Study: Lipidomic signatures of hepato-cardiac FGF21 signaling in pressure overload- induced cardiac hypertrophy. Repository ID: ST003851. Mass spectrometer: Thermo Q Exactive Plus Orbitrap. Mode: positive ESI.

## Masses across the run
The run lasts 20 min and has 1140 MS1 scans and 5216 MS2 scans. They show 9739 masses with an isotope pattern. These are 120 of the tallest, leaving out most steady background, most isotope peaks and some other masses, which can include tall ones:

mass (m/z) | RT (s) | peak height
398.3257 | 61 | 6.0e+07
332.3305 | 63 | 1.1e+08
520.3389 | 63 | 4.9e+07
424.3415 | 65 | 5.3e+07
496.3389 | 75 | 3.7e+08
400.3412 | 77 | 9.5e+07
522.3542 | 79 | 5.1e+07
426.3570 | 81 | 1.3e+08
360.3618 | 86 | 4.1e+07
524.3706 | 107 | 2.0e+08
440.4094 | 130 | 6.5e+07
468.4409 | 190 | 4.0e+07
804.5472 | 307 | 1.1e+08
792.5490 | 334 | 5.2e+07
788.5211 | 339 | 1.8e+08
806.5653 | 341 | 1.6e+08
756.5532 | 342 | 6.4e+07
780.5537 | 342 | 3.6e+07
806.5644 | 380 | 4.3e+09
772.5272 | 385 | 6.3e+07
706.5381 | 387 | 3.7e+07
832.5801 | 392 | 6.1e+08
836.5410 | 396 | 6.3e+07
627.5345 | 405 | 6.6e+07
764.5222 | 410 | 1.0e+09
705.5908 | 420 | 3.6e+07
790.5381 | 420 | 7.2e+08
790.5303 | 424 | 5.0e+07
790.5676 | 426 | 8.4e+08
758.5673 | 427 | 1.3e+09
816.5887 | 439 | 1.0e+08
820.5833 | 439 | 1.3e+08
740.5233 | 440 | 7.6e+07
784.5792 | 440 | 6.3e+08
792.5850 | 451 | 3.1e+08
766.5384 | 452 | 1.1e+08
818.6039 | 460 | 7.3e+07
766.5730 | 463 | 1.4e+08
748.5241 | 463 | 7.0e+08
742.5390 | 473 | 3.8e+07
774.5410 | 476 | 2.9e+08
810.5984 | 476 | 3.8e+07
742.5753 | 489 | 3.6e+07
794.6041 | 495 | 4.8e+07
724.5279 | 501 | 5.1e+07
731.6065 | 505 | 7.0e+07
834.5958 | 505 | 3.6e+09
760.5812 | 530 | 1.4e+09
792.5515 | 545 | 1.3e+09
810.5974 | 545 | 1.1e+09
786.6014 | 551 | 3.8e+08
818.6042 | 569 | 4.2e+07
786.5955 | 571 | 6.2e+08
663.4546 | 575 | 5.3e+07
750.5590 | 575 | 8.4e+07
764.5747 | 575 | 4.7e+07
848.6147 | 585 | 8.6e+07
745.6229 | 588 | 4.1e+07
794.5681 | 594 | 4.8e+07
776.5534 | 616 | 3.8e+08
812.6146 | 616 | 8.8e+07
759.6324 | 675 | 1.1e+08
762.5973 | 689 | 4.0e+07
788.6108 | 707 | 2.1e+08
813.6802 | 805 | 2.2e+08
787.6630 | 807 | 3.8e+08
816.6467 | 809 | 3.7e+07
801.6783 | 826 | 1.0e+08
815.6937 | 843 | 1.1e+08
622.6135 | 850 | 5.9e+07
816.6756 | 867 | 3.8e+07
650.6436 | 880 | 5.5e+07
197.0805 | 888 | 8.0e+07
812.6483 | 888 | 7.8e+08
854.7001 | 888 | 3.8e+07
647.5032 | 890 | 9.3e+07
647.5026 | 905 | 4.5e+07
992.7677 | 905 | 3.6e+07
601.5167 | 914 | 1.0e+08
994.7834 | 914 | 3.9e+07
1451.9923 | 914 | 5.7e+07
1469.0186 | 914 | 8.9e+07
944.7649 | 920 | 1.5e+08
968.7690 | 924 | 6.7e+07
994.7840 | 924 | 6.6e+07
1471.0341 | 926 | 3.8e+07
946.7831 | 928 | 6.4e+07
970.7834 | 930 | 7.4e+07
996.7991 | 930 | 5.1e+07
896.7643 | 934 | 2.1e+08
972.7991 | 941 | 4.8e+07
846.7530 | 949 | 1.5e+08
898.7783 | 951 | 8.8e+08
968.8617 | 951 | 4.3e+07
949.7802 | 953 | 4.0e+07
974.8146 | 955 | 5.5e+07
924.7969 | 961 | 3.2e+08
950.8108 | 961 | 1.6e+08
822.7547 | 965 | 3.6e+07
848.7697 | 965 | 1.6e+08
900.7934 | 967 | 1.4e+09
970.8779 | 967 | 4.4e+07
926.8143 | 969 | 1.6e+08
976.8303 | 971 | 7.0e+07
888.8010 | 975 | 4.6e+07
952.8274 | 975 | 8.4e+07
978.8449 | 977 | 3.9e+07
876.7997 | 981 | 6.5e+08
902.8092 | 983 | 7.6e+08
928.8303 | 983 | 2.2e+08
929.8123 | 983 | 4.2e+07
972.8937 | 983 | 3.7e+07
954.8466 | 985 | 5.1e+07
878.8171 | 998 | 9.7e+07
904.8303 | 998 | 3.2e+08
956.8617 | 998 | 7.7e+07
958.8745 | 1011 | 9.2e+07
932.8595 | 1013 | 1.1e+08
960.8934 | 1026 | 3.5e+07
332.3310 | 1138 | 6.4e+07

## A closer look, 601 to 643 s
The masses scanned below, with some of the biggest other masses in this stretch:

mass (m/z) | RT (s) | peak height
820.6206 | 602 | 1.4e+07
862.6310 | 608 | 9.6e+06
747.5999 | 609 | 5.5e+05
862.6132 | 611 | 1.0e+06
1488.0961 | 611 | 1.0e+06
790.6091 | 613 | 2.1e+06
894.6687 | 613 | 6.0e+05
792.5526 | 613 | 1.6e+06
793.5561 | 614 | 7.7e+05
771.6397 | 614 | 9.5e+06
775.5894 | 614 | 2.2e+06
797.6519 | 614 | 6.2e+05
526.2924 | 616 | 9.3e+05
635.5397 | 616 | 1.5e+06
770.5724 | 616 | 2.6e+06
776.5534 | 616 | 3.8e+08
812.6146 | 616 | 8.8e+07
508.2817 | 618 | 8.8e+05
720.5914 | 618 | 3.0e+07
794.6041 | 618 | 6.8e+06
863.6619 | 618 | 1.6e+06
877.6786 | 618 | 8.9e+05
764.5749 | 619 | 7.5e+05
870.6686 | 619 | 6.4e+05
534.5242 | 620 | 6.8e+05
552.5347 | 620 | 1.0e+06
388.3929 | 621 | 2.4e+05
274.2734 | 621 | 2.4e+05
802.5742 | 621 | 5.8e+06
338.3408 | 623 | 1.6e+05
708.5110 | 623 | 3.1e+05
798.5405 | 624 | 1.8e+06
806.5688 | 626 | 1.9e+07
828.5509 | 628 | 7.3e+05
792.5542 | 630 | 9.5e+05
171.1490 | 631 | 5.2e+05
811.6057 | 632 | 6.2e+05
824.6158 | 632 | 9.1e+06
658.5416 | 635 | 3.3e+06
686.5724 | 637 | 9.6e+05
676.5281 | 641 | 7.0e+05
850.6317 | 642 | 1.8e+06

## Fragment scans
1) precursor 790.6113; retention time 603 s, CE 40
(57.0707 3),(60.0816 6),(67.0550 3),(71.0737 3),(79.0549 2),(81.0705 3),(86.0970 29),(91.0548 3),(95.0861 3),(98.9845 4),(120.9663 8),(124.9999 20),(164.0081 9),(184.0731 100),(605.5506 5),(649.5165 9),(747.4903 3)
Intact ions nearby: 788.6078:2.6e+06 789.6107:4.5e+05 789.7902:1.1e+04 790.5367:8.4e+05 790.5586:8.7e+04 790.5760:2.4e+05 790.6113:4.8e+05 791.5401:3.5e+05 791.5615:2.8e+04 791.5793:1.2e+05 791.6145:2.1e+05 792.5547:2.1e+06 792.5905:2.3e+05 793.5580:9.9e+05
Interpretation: Fragments with one fitting formula: 86.0970 C5H12N+, 60.0816 C3H10N+. No formula scored well. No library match. The spectrum may be mixed.

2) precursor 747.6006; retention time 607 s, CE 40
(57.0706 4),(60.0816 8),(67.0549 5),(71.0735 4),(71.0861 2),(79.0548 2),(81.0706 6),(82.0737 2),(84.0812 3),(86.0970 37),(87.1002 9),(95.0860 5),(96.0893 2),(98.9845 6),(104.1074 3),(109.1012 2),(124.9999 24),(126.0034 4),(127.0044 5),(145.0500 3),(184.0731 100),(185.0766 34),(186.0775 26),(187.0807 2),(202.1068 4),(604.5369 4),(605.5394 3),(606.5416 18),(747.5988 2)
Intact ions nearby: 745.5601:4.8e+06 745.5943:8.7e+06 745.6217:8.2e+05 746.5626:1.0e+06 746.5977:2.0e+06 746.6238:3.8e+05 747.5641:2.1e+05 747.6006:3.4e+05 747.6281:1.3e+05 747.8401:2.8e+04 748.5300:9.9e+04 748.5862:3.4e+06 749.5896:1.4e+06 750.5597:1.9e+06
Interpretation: Tentative composition C41H84N2O7P+. The spectrum may be mixed.
Annotated peaks: 747.5988 precursor | 184.0731 C5H15NO4P+ | 124.9999 C2H6O4P+ | 98.9845 H4O4P+ | 95.0860 C7H11+ | 86.0970 C5H12N+ | 81.0706 C6H9+ | 67.0549 C5H7+ | 60.0816 C3H10N+

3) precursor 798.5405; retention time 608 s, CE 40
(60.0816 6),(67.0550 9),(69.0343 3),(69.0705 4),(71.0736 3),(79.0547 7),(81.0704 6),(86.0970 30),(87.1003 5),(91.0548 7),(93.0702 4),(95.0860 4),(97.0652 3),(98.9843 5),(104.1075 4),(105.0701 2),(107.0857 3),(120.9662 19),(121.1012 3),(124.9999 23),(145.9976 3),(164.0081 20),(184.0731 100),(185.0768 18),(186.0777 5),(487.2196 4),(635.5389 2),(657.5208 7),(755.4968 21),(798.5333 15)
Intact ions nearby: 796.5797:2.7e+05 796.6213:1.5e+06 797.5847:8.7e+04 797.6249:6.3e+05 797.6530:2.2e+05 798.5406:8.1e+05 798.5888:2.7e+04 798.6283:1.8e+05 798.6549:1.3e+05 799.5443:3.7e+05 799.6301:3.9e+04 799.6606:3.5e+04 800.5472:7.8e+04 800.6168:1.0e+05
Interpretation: Tentative composition C45H78NNaO7P+. Confidence 0.83. Likely class: Glycerophospholipids. This ion alone may not settle the call.
Annotated peaks: 755.4968 C43H73NaO7P+ (C2H5N lost) | 164.0081 C2H8NNaO4P+ | 95.0860 C7H11+ | 93.0702 C7H9+ | 91.0548 C7H7+ | 86.0970 C5H12N+ | 81.0704 C6H9+ | 79.0547 C6H7+ | 67.0550 C5H7+ | 60.0816 C3H10N+

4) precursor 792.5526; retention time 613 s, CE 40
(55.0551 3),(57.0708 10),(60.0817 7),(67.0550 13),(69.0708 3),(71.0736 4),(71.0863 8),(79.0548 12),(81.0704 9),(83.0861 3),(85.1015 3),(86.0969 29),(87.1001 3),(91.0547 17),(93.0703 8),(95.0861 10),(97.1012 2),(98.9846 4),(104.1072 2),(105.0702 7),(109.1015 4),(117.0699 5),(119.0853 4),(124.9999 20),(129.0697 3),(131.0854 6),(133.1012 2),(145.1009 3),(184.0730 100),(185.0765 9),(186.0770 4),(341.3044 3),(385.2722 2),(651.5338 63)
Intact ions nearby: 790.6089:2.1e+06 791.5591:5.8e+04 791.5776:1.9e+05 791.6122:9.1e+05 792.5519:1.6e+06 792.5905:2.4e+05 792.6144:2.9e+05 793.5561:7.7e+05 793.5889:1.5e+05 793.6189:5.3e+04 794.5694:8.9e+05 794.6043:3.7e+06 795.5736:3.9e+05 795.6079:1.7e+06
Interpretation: Tentative composition C45H79NO8P+. Confidence 0.85. Likely class: Glycerophospholipids.
Annotated peaks: 184.0730 C5H15NO4P+ | 131.0854 C10H11+ | 124.9999 C2H6O4P+ | 117.0699 C9H9+ | 109.1015 C8H13+ | 105.0702 C8H9+ | 98.9846 H4O4P+ | 95.0861 C7H11+ | 93.0703 C7H9+ | 91.0547 C7H7+ | 86.0969 C5H12N+ | 81.0704 C6H9+ | 79.0548 C6H7+ | 71.0863 C5H11+ | 67.0550 C5H7+ | 60.0817 C3H10N+ | 57.0708 C4H9+

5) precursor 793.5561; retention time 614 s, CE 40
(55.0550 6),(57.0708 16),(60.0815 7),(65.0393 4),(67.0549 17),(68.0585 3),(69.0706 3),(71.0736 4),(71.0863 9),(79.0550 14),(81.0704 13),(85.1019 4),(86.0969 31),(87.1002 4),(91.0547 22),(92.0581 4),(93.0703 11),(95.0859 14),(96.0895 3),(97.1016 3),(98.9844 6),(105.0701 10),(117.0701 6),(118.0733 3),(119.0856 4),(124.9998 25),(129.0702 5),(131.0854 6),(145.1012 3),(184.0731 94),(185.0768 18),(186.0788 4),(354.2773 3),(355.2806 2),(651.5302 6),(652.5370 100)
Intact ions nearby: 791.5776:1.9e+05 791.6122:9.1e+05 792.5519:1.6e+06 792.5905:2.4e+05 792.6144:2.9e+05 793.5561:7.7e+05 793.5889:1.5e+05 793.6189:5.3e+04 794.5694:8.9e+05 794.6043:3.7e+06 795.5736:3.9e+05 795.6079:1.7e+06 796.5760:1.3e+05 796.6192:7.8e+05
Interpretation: Tentative composition C45H79NO8P+. Confidence 0.83. Likely class: Glycerophospholipids. What was isolated is the M+1 isotope of that ion.

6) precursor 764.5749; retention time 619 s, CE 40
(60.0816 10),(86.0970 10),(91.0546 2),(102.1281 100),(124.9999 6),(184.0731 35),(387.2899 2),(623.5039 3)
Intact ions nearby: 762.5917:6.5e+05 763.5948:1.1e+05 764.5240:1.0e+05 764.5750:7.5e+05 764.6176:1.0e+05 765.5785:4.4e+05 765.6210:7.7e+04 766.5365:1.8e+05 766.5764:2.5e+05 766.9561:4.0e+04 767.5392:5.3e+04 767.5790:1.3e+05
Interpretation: Fragments with one fitting formula: 102.1281 C6H16N+, 86.0970 C5H12N+, 60.0816 C3H10N+. No formula scored well. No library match.

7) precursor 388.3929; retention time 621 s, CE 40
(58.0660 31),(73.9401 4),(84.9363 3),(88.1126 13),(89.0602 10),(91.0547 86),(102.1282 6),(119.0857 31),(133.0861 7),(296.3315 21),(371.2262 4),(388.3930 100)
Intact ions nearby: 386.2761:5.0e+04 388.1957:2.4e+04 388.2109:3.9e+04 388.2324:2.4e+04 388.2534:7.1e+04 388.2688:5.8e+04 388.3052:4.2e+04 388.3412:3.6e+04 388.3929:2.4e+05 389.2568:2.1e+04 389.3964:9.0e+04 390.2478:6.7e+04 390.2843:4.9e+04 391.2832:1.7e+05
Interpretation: [M]+ of C27H50N; probably N-Benzyldimethylstearyl ammonium, CCCCCCCCCCCCCCCCCC[N+](C)(C)Cc1ccccc1 or a near isomer. Confidence 0.80. Likely class: Benzene and substituted derivatives. The spectrum may be mixed.
Annotated peaks: 388.3930 precursor | 296.3315 C20H42N+ (C7H8 lost) | 119.0857 C9H11+ | 102.1282 C6H16N+ | 91.0547 C7H7+ | 88.1126 C5H14N+ | 58.0660 C3H8N+

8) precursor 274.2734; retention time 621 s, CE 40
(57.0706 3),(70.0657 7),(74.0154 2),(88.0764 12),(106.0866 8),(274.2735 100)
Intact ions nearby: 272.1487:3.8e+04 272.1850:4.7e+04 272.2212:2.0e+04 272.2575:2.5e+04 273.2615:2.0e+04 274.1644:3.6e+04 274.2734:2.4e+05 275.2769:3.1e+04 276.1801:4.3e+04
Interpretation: [M+H]+ of C16H35NO2; a weak lead is Lauryldiethanolamine, CCCCCCCCCCCCN(CCO)CCO or something close to it. Confidence 0.52.
Annotated peaks: 274.2735 precursor | 106.0866 C4H12NO2+ | 88.0764 C4H10NO+ | 70.0657 C4H8N+ | 57.0706 C4H9+

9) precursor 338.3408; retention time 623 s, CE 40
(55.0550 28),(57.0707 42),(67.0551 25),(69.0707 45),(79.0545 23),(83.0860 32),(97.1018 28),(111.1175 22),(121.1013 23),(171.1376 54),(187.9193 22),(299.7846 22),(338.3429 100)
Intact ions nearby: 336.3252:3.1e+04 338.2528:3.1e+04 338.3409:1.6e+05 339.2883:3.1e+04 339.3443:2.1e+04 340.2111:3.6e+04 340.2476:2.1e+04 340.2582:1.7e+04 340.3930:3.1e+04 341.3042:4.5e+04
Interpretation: Ion formula C22H44NO+; adduct and structure open. Confidence 0.95. Likely class: Fatty Acyls.
Annotated peaks: 338.3429 precursor | 121.1013 C9H13+ | 111.1175 C8H15+ | 97.1018 C7H13+ | 83.0860 C6H11+ | 79.0545 C6H7+ | 69.0707 C5H9+ | 67.0551 C5H7+ | 57.0707 C4H9+ | 55.0550 C4H7+

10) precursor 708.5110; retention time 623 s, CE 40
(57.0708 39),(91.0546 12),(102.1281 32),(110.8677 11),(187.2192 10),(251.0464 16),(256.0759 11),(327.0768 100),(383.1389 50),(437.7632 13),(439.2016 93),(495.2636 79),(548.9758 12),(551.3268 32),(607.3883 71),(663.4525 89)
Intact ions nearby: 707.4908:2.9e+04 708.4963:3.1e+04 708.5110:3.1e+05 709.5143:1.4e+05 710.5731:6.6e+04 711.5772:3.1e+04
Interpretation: Fragments with one fitting formula: 102.1281 C6H16N+, 91.0546 C7H7+, 57.0708 C4H9+. No formula scored well. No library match.

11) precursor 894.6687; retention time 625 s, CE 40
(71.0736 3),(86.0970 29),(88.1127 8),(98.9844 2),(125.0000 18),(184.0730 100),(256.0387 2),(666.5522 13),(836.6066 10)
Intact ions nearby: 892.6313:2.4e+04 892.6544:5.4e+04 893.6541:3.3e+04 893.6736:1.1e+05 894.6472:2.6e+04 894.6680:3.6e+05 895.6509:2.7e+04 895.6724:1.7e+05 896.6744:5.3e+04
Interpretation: Fragments with one fitting formula: 88.1127 C5H14N+, 86.0970 C5H12N+. No formula scored well. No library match.

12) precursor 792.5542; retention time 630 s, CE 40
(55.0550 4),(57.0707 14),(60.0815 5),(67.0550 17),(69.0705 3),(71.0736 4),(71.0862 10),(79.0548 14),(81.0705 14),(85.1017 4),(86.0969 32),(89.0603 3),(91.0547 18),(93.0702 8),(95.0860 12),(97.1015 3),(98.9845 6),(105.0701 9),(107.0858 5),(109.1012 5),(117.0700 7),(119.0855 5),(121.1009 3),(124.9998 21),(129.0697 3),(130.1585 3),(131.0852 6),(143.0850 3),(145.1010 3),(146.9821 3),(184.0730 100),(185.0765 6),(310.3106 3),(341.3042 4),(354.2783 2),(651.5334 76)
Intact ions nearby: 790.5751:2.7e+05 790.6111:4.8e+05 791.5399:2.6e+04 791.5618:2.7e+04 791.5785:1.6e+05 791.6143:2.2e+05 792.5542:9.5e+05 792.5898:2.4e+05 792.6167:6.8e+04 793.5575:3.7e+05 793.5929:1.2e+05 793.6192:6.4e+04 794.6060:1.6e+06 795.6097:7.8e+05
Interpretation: Tentative composition C45H79NO8P+. Confidence 0.85. Likely class: Glycerophospholipids.
Annotated peaks: 184.0730 C5H15NO4P+ | 131.0852 C10H11+ | 124.9998 C2H6O4P+ | 119.0855 C9H11+ | 117.0700 C9H9+ | 109.1012 C8H13+ | 107.0858 C8H11+ | 105.0701 C8H9+ | 98.9845 H4O4P+ | 95.0860 C7H11+ | 93.0702 C7H9+ | 91.0547 C7H7+ | 86.0969 C5H12N+ | 81.0705 C6H9+ | 79.0548 C6H7+ | 71.0862 C5H11+ | 67.0550 C5H7+ | 60.0815 C3H10N+ | 57.0707 C4H9+ | 55.0550 C4H7+

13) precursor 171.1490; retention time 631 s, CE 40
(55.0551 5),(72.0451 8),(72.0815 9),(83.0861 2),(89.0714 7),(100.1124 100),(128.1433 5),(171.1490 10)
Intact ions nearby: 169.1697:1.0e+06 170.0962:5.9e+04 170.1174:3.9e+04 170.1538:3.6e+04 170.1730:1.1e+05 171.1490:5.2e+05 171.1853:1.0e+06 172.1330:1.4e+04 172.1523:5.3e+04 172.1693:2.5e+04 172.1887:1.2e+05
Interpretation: Ion C9H19N2O+, likely [M+H]+ of C9H18N2O; structure open. Confidence 0.87. The spectrum may be mixed.
Annotated peaks: 171.1490 precursor | 128.1433 C8H18N+ (HNCO lost) | 100.1124 C6H14N+ (C3H5NO lost) | 89.0714 C3H9N2O+ (C6H10 lost) | 72.0815 C4H10N+ (C5H9NO lost) | 72.0451 C3H6NO+ (C6H13N lost) | 55.0551 C4H7+
Chance of each structure for C9H18N2O [M+H]+: 0.21 2-amino-N-cyclohexylpropanamide, CC(N)C(=O)NC1CCCCC1 | 0.79 other

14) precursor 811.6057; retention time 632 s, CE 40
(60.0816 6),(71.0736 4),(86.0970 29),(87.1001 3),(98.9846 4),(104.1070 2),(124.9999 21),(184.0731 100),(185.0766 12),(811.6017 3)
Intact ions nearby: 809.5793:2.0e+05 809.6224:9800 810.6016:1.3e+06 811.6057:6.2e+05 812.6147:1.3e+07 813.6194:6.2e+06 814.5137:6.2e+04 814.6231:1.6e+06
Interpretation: Likely the lipid PC 38:4 (C46H84NO8P, [M+H]+). What was isolated is the M+1 isotope of that ion. Confidence 0.81.

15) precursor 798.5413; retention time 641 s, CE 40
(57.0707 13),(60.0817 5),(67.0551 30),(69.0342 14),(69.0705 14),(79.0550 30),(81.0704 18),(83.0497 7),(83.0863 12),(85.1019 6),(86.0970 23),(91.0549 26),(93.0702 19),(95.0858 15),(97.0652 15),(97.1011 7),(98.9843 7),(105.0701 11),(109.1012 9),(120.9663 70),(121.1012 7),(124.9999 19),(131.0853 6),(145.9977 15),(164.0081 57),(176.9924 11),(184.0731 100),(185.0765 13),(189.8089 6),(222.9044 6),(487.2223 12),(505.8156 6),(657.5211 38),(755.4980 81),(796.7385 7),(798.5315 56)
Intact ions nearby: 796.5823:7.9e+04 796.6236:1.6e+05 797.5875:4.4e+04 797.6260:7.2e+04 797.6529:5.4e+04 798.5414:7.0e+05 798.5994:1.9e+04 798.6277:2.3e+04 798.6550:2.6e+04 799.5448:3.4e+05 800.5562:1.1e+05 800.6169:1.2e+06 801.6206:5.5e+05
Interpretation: Fragments with one fitting formula: 131.0853 C10H11+, 121.1012 C9H13+, 109.1012 C8H13+, 105.0701 C8H9+, 97.1011 C7H13+, 95.0858 C7H11+, 93.0702 C7H9+, 91.0549 C7H7+, 86.0970 C5H12N+, 85.1019 C6H13+, 83.0863 C6H11+, 83.0497 C5H7O+, 81.0704 C6H9+, 79.0550 C6H7+, 69.0705 C5H9+, 69.0342 C4H5O+, 67.0551 C5H7+, 60.0817 C3H10N+, 57.0707 C4H9+. No formula scored well. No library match.

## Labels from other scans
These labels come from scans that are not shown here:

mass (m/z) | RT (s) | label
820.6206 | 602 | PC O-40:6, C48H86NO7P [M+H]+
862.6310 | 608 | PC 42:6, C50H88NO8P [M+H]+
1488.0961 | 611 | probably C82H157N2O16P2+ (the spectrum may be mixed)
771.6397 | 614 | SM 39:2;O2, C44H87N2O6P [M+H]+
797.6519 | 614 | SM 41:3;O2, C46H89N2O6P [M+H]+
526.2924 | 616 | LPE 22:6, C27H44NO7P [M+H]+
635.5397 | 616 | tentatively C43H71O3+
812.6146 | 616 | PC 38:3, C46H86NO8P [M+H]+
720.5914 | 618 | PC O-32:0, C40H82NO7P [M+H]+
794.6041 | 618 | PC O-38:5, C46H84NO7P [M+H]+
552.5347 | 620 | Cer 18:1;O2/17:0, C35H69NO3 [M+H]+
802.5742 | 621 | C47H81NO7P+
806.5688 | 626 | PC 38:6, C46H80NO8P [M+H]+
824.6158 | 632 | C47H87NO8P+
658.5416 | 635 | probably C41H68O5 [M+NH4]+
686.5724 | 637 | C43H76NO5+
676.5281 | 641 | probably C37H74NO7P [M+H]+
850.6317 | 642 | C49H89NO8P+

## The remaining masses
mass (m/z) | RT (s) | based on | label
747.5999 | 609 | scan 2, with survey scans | probably an isotope peak of 744.5894, and not the ion that its scan alone suggests
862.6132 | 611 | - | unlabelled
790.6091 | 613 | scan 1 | unlabelled
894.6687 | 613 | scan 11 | unlabelled
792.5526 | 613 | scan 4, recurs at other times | tentatively C45H79NO8P+ (perhaps background, or a peak's tail)
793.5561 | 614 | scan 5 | perhaps an isotope peak of C45H79NO8P+
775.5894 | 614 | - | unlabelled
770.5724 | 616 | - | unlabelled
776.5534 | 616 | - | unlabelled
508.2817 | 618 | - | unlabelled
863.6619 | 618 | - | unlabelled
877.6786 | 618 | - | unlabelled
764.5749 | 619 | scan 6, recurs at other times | unlabelled (perhaps background, or a peak's tail)
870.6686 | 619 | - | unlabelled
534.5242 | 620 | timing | probably [M+H-H2O]+ of the molecule that gives 552.5347 (Cer 18:1;O2/17:0)
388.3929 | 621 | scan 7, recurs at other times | likely N-Benzyldimethylstearyl ammonium or an isomer, C27H50N [M]+ (the spectrum may be mixed), usually a lab contaminant (perhaps background, or a peak's tail)
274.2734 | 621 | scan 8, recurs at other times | tentatively Lauryldiethanolamine or an isomer, C16H35NO2 [M+H]+, usually a lab contaminant (perhaps background, or a peak's tail)
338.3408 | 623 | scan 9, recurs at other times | C22H44NO+ (perhaps background, or a peak's tail)
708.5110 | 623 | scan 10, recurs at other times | unlabelled (perhaps background, or a peak's tail)
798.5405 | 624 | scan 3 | tentatively C45H78NNaO7P+
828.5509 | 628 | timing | probably [M+Na]+ of the molecule that gives 806.5688 (PC 38:6)
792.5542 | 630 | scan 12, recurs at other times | tentatively C45H79NO8P+ (perhaps background, or a peak's tail)
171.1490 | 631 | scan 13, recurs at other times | probably C9H18N2O [M+H]+ (the spectrum may be mixed) (perhaps background, or a peak's tail)
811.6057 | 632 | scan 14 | perhaps an isotope peak of C46H85NO8P+

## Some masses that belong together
- At 620 s, 2 masses probably come from one molecule, Cer 18:1;O2/17:0 (C35H69NO3): 552.5347 [M+H]+ and 534.5242 [M+H-H2O]+.
- At 626 s, 2 masses probably come from one molecule, PC 38:6 (C46H80NO8P): 806.5688 [M+H]+ and 828.5509 [M+Na]+.